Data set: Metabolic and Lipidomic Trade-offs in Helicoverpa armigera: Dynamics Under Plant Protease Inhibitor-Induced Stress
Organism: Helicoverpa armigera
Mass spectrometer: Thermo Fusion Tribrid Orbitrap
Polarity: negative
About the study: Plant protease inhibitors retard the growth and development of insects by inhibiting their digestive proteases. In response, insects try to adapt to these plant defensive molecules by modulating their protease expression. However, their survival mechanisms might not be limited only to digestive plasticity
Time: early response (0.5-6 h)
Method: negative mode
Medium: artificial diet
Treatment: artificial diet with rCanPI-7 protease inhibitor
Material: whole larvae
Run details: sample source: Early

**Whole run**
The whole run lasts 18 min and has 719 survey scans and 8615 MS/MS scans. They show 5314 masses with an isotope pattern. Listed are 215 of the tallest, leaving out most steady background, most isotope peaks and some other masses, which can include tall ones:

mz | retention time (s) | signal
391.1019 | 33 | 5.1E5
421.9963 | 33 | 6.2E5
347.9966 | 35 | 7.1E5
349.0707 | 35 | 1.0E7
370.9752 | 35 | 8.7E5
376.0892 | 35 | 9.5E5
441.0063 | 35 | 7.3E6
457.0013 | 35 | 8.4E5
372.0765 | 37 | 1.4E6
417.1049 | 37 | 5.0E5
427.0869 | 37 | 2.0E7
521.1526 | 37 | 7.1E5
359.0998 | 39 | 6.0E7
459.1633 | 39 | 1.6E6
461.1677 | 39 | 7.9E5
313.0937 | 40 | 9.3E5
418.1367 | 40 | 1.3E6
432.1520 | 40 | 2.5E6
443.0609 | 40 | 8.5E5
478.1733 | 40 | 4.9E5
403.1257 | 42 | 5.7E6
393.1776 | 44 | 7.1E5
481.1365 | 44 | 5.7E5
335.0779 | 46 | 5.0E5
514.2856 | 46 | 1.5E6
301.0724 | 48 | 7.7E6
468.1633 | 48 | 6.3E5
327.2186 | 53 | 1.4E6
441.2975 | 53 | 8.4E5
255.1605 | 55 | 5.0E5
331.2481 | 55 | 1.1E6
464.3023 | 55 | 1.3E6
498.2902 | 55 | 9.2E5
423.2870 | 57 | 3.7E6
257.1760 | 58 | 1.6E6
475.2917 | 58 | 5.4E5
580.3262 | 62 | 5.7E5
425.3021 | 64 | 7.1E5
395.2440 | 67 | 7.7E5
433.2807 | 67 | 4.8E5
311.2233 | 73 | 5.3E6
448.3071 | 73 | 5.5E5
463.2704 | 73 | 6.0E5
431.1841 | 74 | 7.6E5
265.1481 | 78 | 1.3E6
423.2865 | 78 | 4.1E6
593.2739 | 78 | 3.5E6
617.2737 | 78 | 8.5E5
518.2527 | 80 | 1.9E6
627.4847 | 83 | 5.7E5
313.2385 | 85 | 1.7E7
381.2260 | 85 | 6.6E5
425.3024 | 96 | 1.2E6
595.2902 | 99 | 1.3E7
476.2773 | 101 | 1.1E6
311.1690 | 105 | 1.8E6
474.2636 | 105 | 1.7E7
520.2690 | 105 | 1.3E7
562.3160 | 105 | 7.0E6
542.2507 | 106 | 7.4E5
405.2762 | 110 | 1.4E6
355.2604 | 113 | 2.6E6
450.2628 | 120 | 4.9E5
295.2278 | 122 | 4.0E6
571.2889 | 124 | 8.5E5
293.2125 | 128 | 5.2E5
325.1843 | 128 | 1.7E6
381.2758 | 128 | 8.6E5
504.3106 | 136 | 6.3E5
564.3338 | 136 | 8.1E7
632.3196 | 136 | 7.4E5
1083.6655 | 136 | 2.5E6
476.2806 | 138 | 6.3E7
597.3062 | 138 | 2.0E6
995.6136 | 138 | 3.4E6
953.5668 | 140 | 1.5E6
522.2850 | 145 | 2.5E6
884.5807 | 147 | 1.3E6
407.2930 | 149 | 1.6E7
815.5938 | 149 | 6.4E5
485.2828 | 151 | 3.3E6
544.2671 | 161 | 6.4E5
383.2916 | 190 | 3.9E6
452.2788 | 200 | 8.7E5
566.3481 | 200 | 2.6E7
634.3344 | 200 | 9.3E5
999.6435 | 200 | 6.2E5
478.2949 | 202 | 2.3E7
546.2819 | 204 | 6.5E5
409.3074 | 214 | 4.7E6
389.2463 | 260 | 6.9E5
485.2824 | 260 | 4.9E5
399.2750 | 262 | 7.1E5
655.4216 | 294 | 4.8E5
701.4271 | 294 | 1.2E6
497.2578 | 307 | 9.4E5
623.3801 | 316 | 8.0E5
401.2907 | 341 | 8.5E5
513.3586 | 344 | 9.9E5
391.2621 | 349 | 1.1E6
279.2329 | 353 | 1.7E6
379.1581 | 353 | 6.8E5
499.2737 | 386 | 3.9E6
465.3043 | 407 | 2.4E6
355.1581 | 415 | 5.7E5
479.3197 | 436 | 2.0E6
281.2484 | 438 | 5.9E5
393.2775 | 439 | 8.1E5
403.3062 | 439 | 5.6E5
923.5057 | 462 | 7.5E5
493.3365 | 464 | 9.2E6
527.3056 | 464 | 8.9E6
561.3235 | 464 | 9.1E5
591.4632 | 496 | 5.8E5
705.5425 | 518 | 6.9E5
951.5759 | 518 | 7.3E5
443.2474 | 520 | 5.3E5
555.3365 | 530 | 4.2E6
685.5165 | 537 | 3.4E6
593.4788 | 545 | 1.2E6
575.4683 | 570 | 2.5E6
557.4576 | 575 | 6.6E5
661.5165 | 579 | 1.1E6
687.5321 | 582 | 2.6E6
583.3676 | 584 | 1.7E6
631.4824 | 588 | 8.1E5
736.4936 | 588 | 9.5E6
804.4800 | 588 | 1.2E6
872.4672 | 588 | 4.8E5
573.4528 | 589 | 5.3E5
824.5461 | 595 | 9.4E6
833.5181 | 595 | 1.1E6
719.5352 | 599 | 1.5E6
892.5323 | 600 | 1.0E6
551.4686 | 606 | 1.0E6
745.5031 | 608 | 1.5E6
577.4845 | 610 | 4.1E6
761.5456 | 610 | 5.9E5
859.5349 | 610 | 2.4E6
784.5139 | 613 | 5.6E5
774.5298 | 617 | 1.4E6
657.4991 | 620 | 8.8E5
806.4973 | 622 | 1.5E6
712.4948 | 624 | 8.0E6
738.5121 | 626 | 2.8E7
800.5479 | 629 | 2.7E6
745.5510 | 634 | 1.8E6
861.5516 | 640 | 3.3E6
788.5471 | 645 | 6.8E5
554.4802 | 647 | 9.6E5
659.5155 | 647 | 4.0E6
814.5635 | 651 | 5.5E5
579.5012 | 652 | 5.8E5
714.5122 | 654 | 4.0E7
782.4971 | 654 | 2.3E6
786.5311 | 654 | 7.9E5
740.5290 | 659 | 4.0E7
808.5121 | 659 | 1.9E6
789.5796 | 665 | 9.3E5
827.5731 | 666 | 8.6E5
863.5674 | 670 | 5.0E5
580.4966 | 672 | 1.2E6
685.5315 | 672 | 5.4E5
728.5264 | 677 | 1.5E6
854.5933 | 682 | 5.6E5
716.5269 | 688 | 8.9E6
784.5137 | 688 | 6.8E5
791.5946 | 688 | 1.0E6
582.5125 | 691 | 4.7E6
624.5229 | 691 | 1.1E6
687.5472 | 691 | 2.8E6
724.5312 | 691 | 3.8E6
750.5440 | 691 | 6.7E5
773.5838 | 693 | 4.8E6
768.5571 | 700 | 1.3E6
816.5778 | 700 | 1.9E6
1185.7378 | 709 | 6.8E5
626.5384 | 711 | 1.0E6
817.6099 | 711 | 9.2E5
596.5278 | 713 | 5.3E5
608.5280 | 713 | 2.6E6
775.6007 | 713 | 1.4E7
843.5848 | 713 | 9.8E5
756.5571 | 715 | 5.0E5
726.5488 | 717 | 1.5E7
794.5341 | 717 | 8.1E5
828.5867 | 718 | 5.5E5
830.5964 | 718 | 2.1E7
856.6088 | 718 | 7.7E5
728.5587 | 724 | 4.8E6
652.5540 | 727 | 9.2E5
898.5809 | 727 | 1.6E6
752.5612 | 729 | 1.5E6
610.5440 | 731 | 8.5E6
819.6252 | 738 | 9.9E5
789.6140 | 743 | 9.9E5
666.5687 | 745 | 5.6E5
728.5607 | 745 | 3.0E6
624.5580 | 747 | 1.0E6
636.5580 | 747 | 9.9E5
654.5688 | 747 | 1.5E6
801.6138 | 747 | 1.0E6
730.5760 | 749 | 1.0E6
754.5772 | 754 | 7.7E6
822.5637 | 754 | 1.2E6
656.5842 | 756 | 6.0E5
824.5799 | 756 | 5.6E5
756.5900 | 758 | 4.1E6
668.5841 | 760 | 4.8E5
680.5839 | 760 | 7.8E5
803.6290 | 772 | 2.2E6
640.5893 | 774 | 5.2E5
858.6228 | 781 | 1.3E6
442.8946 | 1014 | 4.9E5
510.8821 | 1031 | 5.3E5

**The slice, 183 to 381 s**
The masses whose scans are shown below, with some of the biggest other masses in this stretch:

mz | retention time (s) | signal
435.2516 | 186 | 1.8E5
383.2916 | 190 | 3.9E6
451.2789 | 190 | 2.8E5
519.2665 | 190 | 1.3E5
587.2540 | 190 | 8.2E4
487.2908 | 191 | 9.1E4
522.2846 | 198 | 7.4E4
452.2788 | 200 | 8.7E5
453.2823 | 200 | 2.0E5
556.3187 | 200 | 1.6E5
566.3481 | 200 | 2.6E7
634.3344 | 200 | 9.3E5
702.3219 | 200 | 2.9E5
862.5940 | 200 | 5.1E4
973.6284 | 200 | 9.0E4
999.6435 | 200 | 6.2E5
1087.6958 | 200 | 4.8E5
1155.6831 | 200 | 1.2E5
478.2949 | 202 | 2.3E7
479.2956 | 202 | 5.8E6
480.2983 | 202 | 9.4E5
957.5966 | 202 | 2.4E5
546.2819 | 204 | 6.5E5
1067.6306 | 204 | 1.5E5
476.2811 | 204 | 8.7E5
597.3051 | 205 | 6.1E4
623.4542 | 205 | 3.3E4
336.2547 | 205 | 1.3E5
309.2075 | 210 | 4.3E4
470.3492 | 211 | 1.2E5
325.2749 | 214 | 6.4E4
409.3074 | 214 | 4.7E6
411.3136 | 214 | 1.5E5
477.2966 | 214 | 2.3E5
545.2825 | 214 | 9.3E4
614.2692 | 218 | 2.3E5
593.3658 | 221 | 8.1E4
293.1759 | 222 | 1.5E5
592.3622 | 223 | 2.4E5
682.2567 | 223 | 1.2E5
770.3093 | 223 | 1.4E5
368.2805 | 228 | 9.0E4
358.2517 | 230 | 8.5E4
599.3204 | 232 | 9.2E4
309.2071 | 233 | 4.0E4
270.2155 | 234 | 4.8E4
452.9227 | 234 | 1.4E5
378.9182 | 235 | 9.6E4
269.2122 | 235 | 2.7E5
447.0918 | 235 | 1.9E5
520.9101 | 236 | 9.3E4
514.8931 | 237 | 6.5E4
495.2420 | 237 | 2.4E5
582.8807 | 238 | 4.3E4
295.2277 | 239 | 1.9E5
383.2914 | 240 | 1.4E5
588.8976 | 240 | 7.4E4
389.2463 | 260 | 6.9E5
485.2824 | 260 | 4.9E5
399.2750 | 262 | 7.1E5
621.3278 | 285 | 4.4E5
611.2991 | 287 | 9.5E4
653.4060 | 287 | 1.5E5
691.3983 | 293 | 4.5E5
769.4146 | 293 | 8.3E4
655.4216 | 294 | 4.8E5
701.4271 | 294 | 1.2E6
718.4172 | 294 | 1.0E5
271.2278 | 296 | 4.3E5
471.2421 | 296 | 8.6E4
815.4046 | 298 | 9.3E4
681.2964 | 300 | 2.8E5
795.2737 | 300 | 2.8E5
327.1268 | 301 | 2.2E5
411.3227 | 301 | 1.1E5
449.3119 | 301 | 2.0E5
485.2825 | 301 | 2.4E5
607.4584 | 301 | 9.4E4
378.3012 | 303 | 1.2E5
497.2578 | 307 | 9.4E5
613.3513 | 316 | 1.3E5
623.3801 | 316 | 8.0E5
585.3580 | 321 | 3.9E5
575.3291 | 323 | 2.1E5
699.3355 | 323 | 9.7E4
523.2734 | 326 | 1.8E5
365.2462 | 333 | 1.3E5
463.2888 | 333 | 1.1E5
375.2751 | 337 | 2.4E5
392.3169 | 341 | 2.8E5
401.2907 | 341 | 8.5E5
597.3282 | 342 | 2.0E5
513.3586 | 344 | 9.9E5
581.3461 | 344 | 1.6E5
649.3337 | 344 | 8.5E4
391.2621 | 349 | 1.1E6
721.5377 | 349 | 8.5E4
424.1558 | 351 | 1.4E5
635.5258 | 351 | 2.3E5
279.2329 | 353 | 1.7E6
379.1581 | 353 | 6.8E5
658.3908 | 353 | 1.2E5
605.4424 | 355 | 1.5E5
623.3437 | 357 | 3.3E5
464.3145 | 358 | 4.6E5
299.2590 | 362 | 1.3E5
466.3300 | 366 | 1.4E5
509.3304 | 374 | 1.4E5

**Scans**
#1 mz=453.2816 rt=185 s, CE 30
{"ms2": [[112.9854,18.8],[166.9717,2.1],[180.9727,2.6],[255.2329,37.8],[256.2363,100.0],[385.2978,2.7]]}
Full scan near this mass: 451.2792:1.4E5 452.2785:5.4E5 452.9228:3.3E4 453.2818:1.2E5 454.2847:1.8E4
The ion is C21H43NO7P-. The selected precursor is its M+1 isotope peak.

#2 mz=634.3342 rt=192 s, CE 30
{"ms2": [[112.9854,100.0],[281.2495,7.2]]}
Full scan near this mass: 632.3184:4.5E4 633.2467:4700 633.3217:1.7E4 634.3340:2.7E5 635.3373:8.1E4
The ion is C28H54NNaO11P-. This ion alone may not settle the call. (p = 0.98)

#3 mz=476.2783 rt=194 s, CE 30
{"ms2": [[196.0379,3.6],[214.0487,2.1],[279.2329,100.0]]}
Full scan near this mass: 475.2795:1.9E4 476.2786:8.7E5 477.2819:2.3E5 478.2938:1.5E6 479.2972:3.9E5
C23H43NO7P-; most likely C23H44NO7P as [M-H]-. No structure assigned. (p = 1.00) Class: Glycerophospholipids.

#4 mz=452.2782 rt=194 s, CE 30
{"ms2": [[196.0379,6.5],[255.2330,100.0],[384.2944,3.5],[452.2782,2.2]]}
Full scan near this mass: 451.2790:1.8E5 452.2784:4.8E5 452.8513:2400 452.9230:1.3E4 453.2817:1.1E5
Fragments are those of a lysophosphatidylethanolamine. Mass fits LPE 16:0, C21H44NO7P, as [M-H]-.

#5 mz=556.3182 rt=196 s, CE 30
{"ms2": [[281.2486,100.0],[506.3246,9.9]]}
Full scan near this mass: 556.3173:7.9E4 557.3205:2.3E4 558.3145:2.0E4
[M+Cl]- of LPC 18:1, C26H52NO7P. (p = 0.94)

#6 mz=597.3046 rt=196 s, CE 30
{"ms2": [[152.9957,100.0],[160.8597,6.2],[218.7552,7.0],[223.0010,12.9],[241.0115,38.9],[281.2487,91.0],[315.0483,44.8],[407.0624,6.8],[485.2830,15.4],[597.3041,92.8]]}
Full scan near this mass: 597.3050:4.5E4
Assigned ions: 315.0483 C9H16O10P-, 281.2487 C18H33O2-, 241.0115 C6H10O8P-, 223.0010 C6H8O7P-, 152.9957 C3H6O5P-. Lipid: LPI 18:1 (C27H51O12P, [M-H]-).

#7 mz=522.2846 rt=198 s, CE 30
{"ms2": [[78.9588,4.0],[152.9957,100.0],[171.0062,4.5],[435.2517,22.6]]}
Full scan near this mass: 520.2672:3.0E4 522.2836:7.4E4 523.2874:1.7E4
Assigned ions: 435.2517 C21H40O7P-, 171.0062 C3H8O6P-, 152.9957 C3H6O5P-. The ion is C24H45NO9P-. (p = 1.00) Class: Glycerophospholipids.

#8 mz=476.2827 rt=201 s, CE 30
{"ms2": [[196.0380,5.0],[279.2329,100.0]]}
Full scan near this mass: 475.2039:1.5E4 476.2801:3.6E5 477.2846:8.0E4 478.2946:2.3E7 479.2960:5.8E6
Assigned product ions: 279.2329 C18H31O2-, 196.0380 C5H11NO5P-. C23H43NO7P-; most likely C23H44NO7P as [M-H]-. No structure assigned. (p = 1.00) Class: Glycerophospholipids.

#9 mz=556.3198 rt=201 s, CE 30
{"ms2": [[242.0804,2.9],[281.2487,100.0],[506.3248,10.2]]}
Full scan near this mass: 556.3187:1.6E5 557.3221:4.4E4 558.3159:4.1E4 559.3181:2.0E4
[M+Cl]- of LPC 18:1, C26H52NO7P. (p = 0.94)

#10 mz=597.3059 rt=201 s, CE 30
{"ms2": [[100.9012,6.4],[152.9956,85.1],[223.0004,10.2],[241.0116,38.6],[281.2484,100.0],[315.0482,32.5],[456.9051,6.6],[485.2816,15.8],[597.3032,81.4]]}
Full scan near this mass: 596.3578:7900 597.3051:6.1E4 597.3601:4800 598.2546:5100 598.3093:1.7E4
Assigned ions: 315.0482 C9H16O10P-, 281.2484 C18H33O2-, 241.0116 C6H10O8P-, 223.0004 C6H8O7P-, 152.9956 C3H6O5P-. [M-H]- of LPI 18:1, C27H51O12P (rule-based lipid annotation).

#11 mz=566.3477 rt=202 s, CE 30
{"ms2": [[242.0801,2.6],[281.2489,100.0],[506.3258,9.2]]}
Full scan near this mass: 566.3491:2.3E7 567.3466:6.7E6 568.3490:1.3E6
Comes out with scan 5, and the two masses fit one molecule, C26H52NO7P, as [M+Cl]- there and [M+HCOO]- here. That would make the ion C27H53NO9P-.

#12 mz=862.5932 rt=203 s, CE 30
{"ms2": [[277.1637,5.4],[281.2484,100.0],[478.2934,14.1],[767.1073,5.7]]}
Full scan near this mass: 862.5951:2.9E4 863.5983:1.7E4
Ion formula probably C49H85NO9P-. This scan alone may not settle the call. (p = 0.69)

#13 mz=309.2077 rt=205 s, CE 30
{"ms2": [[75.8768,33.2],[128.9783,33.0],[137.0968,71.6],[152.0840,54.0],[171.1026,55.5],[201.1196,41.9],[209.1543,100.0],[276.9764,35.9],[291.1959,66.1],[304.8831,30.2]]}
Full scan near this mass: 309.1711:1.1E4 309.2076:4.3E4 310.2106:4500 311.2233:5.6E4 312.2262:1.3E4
Peaks explained: 291.1959 C18H27O3-, 209.1543 C13H21O2-, 137.0968 C9H13O-. The ion is C18H29O4-. (p = 1.00)

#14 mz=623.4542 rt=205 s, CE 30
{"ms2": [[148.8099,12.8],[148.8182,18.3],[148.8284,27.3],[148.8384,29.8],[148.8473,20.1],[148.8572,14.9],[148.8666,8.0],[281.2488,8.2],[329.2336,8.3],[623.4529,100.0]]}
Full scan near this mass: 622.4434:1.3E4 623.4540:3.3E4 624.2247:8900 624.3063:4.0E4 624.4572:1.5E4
Ion formula probably C36H63O8-. This scan alone may not settle the call. Much of the strong signal is not assigned to this ion.

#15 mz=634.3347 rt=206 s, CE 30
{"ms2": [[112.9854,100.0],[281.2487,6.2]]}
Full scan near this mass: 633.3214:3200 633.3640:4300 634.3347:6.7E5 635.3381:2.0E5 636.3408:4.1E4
Appears at about the same time as scan 5, and the two masses fit one molecule, C26H52NO7P, as [M+Cl]- there and [M+CF3COO]- here. From this scan alone: The ion is C28H54NNaO11P-. This ion alone may not settle the call. (p = 0.98)

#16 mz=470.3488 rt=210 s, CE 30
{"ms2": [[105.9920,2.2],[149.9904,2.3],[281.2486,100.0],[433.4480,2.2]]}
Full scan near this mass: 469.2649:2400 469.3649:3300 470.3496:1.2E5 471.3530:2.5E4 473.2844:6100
The ion is C26H48NO6-. (p = 0.90)

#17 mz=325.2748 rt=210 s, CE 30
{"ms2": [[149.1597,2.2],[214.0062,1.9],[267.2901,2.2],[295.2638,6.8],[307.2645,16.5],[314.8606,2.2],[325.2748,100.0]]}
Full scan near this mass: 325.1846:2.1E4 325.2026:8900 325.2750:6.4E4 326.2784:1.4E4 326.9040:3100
Fragment formulas: 307.2645 C20H35O2-, 295.2638 C19H35O2-. The ion is C20H37O3-. (p = 0.99).
Candidates for C20H38O3 [M-H]-, with the chance of each:
  0.08 18-(oxiran-2-yl)octadecanoic acid, O=C(O)CCCCCCCCCCCCCCCCCC1CO1
  0.92 something else

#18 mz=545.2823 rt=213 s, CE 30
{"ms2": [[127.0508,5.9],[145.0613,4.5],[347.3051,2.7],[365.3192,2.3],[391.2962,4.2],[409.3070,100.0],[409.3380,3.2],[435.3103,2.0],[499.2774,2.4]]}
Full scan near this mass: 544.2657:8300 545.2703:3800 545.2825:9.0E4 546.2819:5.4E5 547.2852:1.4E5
No confident match or formula.

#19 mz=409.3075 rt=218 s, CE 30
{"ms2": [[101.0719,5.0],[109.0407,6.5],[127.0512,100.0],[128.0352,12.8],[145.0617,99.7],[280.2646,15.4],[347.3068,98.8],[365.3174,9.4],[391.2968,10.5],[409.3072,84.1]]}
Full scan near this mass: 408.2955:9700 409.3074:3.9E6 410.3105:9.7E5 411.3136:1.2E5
Peaks explained: 347.3068 C22H39N2O-, 280.2646 C18H34NO-, 145.0617 C5H9N2O3-, 127.0512 C5H7N2O2-. The ion is C23H41N2O4-. (p = 1.00) Class: Carboxylic acids and derivatives.

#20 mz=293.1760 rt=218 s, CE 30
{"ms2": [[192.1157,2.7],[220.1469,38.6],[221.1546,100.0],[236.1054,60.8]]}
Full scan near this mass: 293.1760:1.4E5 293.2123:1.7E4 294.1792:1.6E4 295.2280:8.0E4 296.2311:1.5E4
Ranked ion formulas (unconfirmed): C17H25O4- 0.83. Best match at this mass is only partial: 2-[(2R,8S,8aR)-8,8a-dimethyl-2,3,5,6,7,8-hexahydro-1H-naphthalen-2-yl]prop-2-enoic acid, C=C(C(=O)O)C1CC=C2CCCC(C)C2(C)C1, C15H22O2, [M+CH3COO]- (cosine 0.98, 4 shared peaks).

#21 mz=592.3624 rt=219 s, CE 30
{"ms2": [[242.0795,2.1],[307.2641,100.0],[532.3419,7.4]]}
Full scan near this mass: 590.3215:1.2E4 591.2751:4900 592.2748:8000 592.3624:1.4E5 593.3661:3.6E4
Assigned product ions: 532.3419 C27H51NO7P-, 307.2641 C20H35O2-. [M+HCOO]- of LPC 20:2, C28H54NO7P (rule-based lipid annotation).

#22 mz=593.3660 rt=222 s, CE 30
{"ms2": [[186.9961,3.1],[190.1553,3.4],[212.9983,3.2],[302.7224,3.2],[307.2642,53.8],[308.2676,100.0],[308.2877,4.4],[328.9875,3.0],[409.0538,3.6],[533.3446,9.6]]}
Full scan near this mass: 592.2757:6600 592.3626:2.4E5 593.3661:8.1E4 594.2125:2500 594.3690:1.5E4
The ion is C29H55NO9P-. The selected precursor is its M+1 isotope peak.

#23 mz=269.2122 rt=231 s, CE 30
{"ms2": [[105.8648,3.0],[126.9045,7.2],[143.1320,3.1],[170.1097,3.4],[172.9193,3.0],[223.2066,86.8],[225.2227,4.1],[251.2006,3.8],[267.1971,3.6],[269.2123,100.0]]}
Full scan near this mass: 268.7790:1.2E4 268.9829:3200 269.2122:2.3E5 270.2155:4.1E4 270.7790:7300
Fragment formulas: 251.2006 C16H27O2-, 225.2227 C15H29O-, 223.2066 C15H27O-. The ion is C16H29O3-. (p = 1.00)

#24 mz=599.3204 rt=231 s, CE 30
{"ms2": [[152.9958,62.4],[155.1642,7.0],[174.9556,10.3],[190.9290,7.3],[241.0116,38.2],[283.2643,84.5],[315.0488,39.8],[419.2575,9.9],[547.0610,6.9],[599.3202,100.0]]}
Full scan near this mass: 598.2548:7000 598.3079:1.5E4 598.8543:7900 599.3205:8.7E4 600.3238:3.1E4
LPI 18:0, C27H53O12P, [M-H]-; lysophosphatidylinositol by its class-specific fragments.

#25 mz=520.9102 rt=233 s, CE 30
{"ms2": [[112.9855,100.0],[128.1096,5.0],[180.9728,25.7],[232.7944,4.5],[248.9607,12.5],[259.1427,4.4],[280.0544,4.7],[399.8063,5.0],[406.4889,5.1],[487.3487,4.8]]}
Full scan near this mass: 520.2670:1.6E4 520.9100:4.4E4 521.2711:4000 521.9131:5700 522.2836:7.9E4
Reads as inorganic or metal-containing ion. (p = 0.80)

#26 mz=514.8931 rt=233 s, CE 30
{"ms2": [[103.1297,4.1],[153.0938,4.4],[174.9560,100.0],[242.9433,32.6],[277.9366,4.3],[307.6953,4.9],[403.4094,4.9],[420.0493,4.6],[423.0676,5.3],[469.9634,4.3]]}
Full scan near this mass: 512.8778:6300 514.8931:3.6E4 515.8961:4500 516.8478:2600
Reads as inorganic or metal-containing ion. (p = 0.65)

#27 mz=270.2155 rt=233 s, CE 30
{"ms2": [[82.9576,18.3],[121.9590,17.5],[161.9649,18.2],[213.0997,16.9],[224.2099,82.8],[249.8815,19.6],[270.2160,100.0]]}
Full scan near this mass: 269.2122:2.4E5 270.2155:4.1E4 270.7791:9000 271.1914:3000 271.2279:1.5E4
Precursor loses CH2O2 to 224.2099. The ion is C16H29O3-. The selected precursor is its M+1 isotope peak.

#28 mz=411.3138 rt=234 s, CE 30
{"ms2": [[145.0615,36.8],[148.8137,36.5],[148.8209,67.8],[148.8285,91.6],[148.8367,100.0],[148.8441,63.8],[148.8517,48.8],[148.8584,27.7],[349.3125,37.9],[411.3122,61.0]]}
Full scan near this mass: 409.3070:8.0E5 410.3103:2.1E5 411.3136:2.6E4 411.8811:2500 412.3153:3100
Ion formula probably C23H41N2O4-. The selected precursor is its M+2 isotope peak.

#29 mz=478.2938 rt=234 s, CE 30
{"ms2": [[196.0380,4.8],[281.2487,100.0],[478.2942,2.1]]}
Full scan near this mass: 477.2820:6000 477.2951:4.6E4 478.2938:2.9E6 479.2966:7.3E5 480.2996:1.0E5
Assigned ions: 281.2487 C18H33O2-, 196.0380 C5H11NO5P-. Tentatively the lipid LPE 18:1 (C23H46NO7P, [M-H]-). (p = 0.56)

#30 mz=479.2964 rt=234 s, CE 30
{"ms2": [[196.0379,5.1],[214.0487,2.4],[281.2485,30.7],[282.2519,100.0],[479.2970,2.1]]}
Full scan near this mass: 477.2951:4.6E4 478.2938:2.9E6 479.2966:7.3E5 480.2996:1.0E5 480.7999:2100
The ion is C23H45NO7P-. The selected precursor is its M+1 isotope peak.

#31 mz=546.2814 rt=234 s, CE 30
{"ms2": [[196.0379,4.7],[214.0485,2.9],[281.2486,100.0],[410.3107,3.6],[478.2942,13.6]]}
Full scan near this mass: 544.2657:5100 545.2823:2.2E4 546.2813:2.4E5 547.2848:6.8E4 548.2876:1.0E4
Comes out with scan 29, and the two masses fit one molecule, C23H46NO7P, as [M-H]- there and [M-H+HCOONa]- here. Probably LPE 18:1, C23H46NO7P, as [M-H+HCOONa]-. This ion alone may not settle the call. (p = 0.85)

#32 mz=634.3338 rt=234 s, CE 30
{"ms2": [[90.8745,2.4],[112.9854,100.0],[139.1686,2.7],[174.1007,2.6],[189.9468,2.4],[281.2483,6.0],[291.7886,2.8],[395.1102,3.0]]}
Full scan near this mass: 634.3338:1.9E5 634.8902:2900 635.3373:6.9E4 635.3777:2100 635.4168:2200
This mass peaks at the same time as that of scan 5, and together they fit one molecule, C26H52NO7P, as [M+Cl]- there and [M+CF3COO]- here. Going by this scan only: Ion formula probably C28H54NNaO11P-. This ion alone may not settle the call. (p = 0.81)

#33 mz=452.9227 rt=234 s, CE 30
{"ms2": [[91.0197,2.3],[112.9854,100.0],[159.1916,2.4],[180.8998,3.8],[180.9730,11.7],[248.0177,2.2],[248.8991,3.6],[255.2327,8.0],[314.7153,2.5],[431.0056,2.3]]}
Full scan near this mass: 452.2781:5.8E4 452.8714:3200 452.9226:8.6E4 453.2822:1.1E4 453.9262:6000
Reads as inorganic or metal-containing ion. (p = 0.80)

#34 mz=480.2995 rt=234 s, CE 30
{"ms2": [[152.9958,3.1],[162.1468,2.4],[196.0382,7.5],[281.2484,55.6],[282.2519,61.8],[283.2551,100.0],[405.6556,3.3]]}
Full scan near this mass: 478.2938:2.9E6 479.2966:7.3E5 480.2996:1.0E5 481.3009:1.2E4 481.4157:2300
Tentatively the lipid LPE 18:1 (C23H46NO7P, [M-H]-). The selected precursor is its M+2 isotope peak. (p = 0.51)

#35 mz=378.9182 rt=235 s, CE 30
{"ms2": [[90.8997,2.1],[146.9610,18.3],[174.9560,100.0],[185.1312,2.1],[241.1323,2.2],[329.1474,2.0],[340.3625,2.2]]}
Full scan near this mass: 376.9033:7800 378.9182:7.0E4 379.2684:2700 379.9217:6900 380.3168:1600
Reads as inorganic or metal-containing ion. (p = 0.65)

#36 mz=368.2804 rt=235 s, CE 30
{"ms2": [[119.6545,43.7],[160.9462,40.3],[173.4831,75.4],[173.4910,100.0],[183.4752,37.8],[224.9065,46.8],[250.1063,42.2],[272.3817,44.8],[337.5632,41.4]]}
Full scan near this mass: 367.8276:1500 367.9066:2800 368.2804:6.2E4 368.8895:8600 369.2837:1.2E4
Ion formula probably C21H38NO4-. Much of the strong signal is not assigned to this ion.

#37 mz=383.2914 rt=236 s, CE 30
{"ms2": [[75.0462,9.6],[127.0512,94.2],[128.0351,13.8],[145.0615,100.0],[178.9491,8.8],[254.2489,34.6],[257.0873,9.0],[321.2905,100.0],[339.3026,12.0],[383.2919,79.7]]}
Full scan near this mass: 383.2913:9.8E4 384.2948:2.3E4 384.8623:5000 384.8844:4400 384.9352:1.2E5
Precursor loses CO2 to 339.3026, C5H7NO3 to 254.2489. Fragments: 321.2905 C20H37N2O-, 254.2489 C16H32NO-, 145.0615 C5H9N2O3-, 127.0512 C5H7N2O2-. [M-H]- of C21H40N2O4; probably Gln-C16:0, CCCCCCCCCCCCCCCC(=O)NC(CCC(N)=O)C(=O)O or a near isomer. (p = 0.84) Class: Carboxylic acids and derivatives.

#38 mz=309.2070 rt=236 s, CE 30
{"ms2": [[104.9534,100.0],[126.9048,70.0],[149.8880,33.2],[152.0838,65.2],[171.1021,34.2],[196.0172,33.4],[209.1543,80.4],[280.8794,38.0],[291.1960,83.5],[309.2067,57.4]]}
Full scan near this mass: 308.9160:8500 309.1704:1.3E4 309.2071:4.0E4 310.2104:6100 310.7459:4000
Precursor loses H2O to 291.1960. Fragments: 291.1960 C18H27O3-, 209.1543 C13H21O2-, 171.1021 C9H15O3-. Ion formula probably C18H29O4-.

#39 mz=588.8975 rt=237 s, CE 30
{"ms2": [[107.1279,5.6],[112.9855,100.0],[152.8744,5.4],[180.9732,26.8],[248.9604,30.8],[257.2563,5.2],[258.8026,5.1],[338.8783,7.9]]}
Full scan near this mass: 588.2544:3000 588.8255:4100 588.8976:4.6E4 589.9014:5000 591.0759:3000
Reads as inorganic or metal-containing ion. (p = 0.80)

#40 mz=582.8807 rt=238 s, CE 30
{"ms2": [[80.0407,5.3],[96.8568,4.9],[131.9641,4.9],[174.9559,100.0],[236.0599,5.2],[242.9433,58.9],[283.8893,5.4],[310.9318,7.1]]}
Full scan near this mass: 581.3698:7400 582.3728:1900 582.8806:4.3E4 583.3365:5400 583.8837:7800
Reads as inorganic or metal-containing ion. (p = 0.80)

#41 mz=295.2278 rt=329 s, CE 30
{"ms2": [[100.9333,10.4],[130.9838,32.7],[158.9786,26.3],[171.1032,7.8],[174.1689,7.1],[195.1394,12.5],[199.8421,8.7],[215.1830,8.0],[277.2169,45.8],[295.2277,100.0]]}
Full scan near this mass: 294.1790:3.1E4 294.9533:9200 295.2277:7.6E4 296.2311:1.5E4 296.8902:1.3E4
Precursor loses H2O to 277.2169. Peaks explained: 277.2169 C18H29O2-, 195.1394 C12H19O2-. The ion is C18H31O3-. Possibly formed in the source.

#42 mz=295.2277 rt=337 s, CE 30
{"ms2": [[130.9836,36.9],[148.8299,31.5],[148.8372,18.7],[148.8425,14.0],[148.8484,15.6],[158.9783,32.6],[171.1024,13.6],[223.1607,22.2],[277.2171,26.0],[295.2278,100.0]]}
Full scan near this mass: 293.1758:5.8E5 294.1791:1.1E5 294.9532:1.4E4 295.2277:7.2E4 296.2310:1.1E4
Precursor loses H2O to 277.2171. The ion is C18H31O3-. Possibly formed in the source. Much of the strong signal is not assigned to this ion.

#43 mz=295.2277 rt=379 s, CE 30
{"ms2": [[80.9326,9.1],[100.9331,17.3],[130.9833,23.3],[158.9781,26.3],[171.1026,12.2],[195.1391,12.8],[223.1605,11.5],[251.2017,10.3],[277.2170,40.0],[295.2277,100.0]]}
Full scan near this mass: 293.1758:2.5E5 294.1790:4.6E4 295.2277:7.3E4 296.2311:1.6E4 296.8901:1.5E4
Precursor loses H2O to 277.2170. Fragments: 277.2170 C18H29O2-, 195.1391 C12H19O2-. The ion is C18H31O3-.

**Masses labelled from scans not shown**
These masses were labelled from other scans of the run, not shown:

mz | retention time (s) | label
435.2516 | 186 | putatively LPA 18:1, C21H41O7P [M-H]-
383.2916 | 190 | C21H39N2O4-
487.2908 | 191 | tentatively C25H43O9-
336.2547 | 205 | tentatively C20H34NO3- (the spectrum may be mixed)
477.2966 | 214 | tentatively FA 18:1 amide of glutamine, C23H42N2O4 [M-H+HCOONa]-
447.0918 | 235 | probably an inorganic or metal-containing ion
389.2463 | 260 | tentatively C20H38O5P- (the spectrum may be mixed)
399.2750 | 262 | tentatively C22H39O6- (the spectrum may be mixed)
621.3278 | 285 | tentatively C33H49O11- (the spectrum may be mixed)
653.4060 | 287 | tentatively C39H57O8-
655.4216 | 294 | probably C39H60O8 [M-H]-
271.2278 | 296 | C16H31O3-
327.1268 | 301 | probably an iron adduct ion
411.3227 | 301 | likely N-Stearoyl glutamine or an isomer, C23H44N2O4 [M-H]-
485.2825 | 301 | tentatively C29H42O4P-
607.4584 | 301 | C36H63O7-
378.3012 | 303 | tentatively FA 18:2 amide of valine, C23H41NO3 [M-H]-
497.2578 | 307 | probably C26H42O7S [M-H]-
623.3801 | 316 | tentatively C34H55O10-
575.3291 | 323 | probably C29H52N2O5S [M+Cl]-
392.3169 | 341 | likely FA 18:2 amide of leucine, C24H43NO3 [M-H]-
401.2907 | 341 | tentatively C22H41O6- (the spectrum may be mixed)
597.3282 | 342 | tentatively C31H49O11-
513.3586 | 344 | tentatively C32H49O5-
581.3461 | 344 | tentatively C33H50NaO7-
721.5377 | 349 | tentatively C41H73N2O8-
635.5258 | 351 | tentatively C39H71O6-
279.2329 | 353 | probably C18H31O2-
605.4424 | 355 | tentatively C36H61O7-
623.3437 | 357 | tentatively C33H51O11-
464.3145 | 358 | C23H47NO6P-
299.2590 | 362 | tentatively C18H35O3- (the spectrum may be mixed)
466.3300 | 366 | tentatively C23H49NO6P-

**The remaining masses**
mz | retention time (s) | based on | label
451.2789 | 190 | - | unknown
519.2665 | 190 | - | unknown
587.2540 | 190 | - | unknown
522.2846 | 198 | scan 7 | C24H45NO9P-
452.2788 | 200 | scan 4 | LPE 16:0, C21H44NO7P [M-H]-
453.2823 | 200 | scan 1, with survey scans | probably an isotope peak of 452.2788
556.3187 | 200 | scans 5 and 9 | LPC 18:1, C26H52NO7P [M+Cl]-
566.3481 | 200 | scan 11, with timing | probably [M+HCOO]- of the molecule that gives 556.3187 (LPC 18:1)
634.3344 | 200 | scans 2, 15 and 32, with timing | probably C28H54NNaO11P-, though it may just be [M+CF3COO]- of the molecule that gives 556.3187 (LPC 18:1)
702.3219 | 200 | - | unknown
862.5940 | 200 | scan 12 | tentatively C49H85NO9P-
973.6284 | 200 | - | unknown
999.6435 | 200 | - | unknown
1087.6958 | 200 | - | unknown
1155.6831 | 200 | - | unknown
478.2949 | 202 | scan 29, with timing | probably [M-H]- of the molecule that gives 546.2819 (likely LPE 18:1)
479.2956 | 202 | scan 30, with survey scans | probably an isotope peak of 478.2949
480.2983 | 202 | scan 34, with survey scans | probably an isotope peak of 478.2949
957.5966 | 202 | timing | probably [2M-H]- of the molecule that gives 546.2819 (likely LPE 18:1)
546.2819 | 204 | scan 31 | likely LPE 18:1, C23H46NO7P [M-H+HCOONa]-
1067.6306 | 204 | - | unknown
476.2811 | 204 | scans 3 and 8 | probably C23H44NO7P [M-H]-
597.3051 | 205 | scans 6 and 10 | LPI 18:1, C27H51O12P [M-H]-
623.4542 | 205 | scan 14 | tentatively C36H63O8- (the spectrum may be mixed)
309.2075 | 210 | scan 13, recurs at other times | C18H29O4- (perhaps background, or a peak's tail)
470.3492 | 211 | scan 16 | C26H48NO6-
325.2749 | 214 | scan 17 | C20H37O3-
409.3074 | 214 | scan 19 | C23H41N2O4-
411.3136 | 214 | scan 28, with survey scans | probably an isotope peak of 409.3074
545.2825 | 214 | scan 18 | unknown
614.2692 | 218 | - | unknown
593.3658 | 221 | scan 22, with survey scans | probably an isotope peak of 592.3622
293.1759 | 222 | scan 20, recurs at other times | unknown (perhaps background, or a peak's tail)
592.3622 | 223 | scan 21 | LPC 20:2, C28H54NO7P [M+HCOO]-
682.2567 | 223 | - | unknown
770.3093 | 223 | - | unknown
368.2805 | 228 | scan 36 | tentatively C21H38NO4- (the spectrum may be mixed)
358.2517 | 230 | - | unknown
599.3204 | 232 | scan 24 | LPI 18:0, C27H53O12P [M-H]-
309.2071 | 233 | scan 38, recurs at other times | tentatively C18H29O4- (perhaps background, or a peak's tail)
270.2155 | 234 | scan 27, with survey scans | probably an isotope peak of 269.2122
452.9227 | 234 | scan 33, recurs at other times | probably an inorganic or metal-containing ion (perhaps background, or a peak's tail)
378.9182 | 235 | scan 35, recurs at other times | probably an inorganic or metal-containing ion (perhaps background, or a peak's tail)
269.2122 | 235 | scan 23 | C16H29O3-
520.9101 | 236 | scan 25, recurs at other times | probably an inorganic or metal-containing ion (perhaps background, or a peak's tail)
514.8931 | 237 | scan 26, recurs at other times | probably an inorganic or metal-containing ion (perhaps background, or a peak's tail)
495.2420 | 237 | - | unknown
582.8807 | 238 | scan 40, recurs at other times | probably an inorganic or metal-containing ion (perhaps background, or a peak's tail)
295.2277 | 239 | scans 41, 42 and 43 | probably C18H31O3-
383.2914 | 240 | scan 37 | likely Gln-C16:0 or an isomer, C21H40N2O4 [M-H]-
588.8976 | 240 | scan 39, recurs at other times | probably an inorganic or metal-containing ion (perhaps background, or a peak's tail)
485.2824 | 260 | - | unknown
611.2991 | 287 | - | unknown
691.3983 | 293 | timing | probably [M+Cl]- of the molecule that gives 655.4216 (C39H60O8)
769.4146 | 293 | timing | probably [M+CF3COO]- of the molecule that gives 655.4216 (C39H60O8)
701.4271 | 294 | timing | probably [M+HCOO]- of the molecule that gives 655.4216 (C39H60O8)
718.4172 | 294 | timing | probably [M+NO3]- of the molecule that gives 655.4216 (C39H60O8)
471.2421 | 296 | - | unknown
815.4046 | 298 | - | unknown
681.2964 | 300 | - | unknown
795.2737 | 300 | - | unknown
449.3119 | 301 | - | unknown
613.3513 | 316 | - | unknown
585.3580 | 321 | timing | probably [M+HCOO]- of the molecule that gives 575.3291 (C29H52N2O5S)
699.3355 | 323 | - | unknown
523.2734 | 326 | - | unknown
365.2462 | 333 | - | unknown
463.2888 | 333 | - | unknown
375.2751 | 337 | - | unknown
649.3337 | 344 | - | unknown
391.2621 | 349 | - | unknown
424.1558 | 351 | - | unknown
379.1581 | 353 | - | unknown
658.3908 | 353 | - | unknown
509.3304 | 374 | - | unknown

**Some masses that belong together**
- At 200 s, 2 masses probably come from one molecule, LPC 18:1 (C26H52NO7P): 556.3187 [M+Cl]- and 566.3481 [M+HCOO]-.
- At 204 s, 3 masses probably come from one molecule, likely LPE 18:1 (C23H46NO7P): 546.2819 [M-H+HCOONa]-, 478.2949 [M-H]- and 957.5966 [2M-H]-.
- At 294 s, 5 masses probably come from one molecule, C39H60O8: 655.4216 [M-H]-, 701.4271 [M+HCOO]-, 691.3983 [M+Cl]-, 718.4172 [M+NO3]- and 769.4146 [M+CF3COO]-.
- At 323 s, 2 masses probably come from one molecule, C29H52N2O5S: 575.3291 [M+Cl]- and 585.3580 [M+HCOO]-.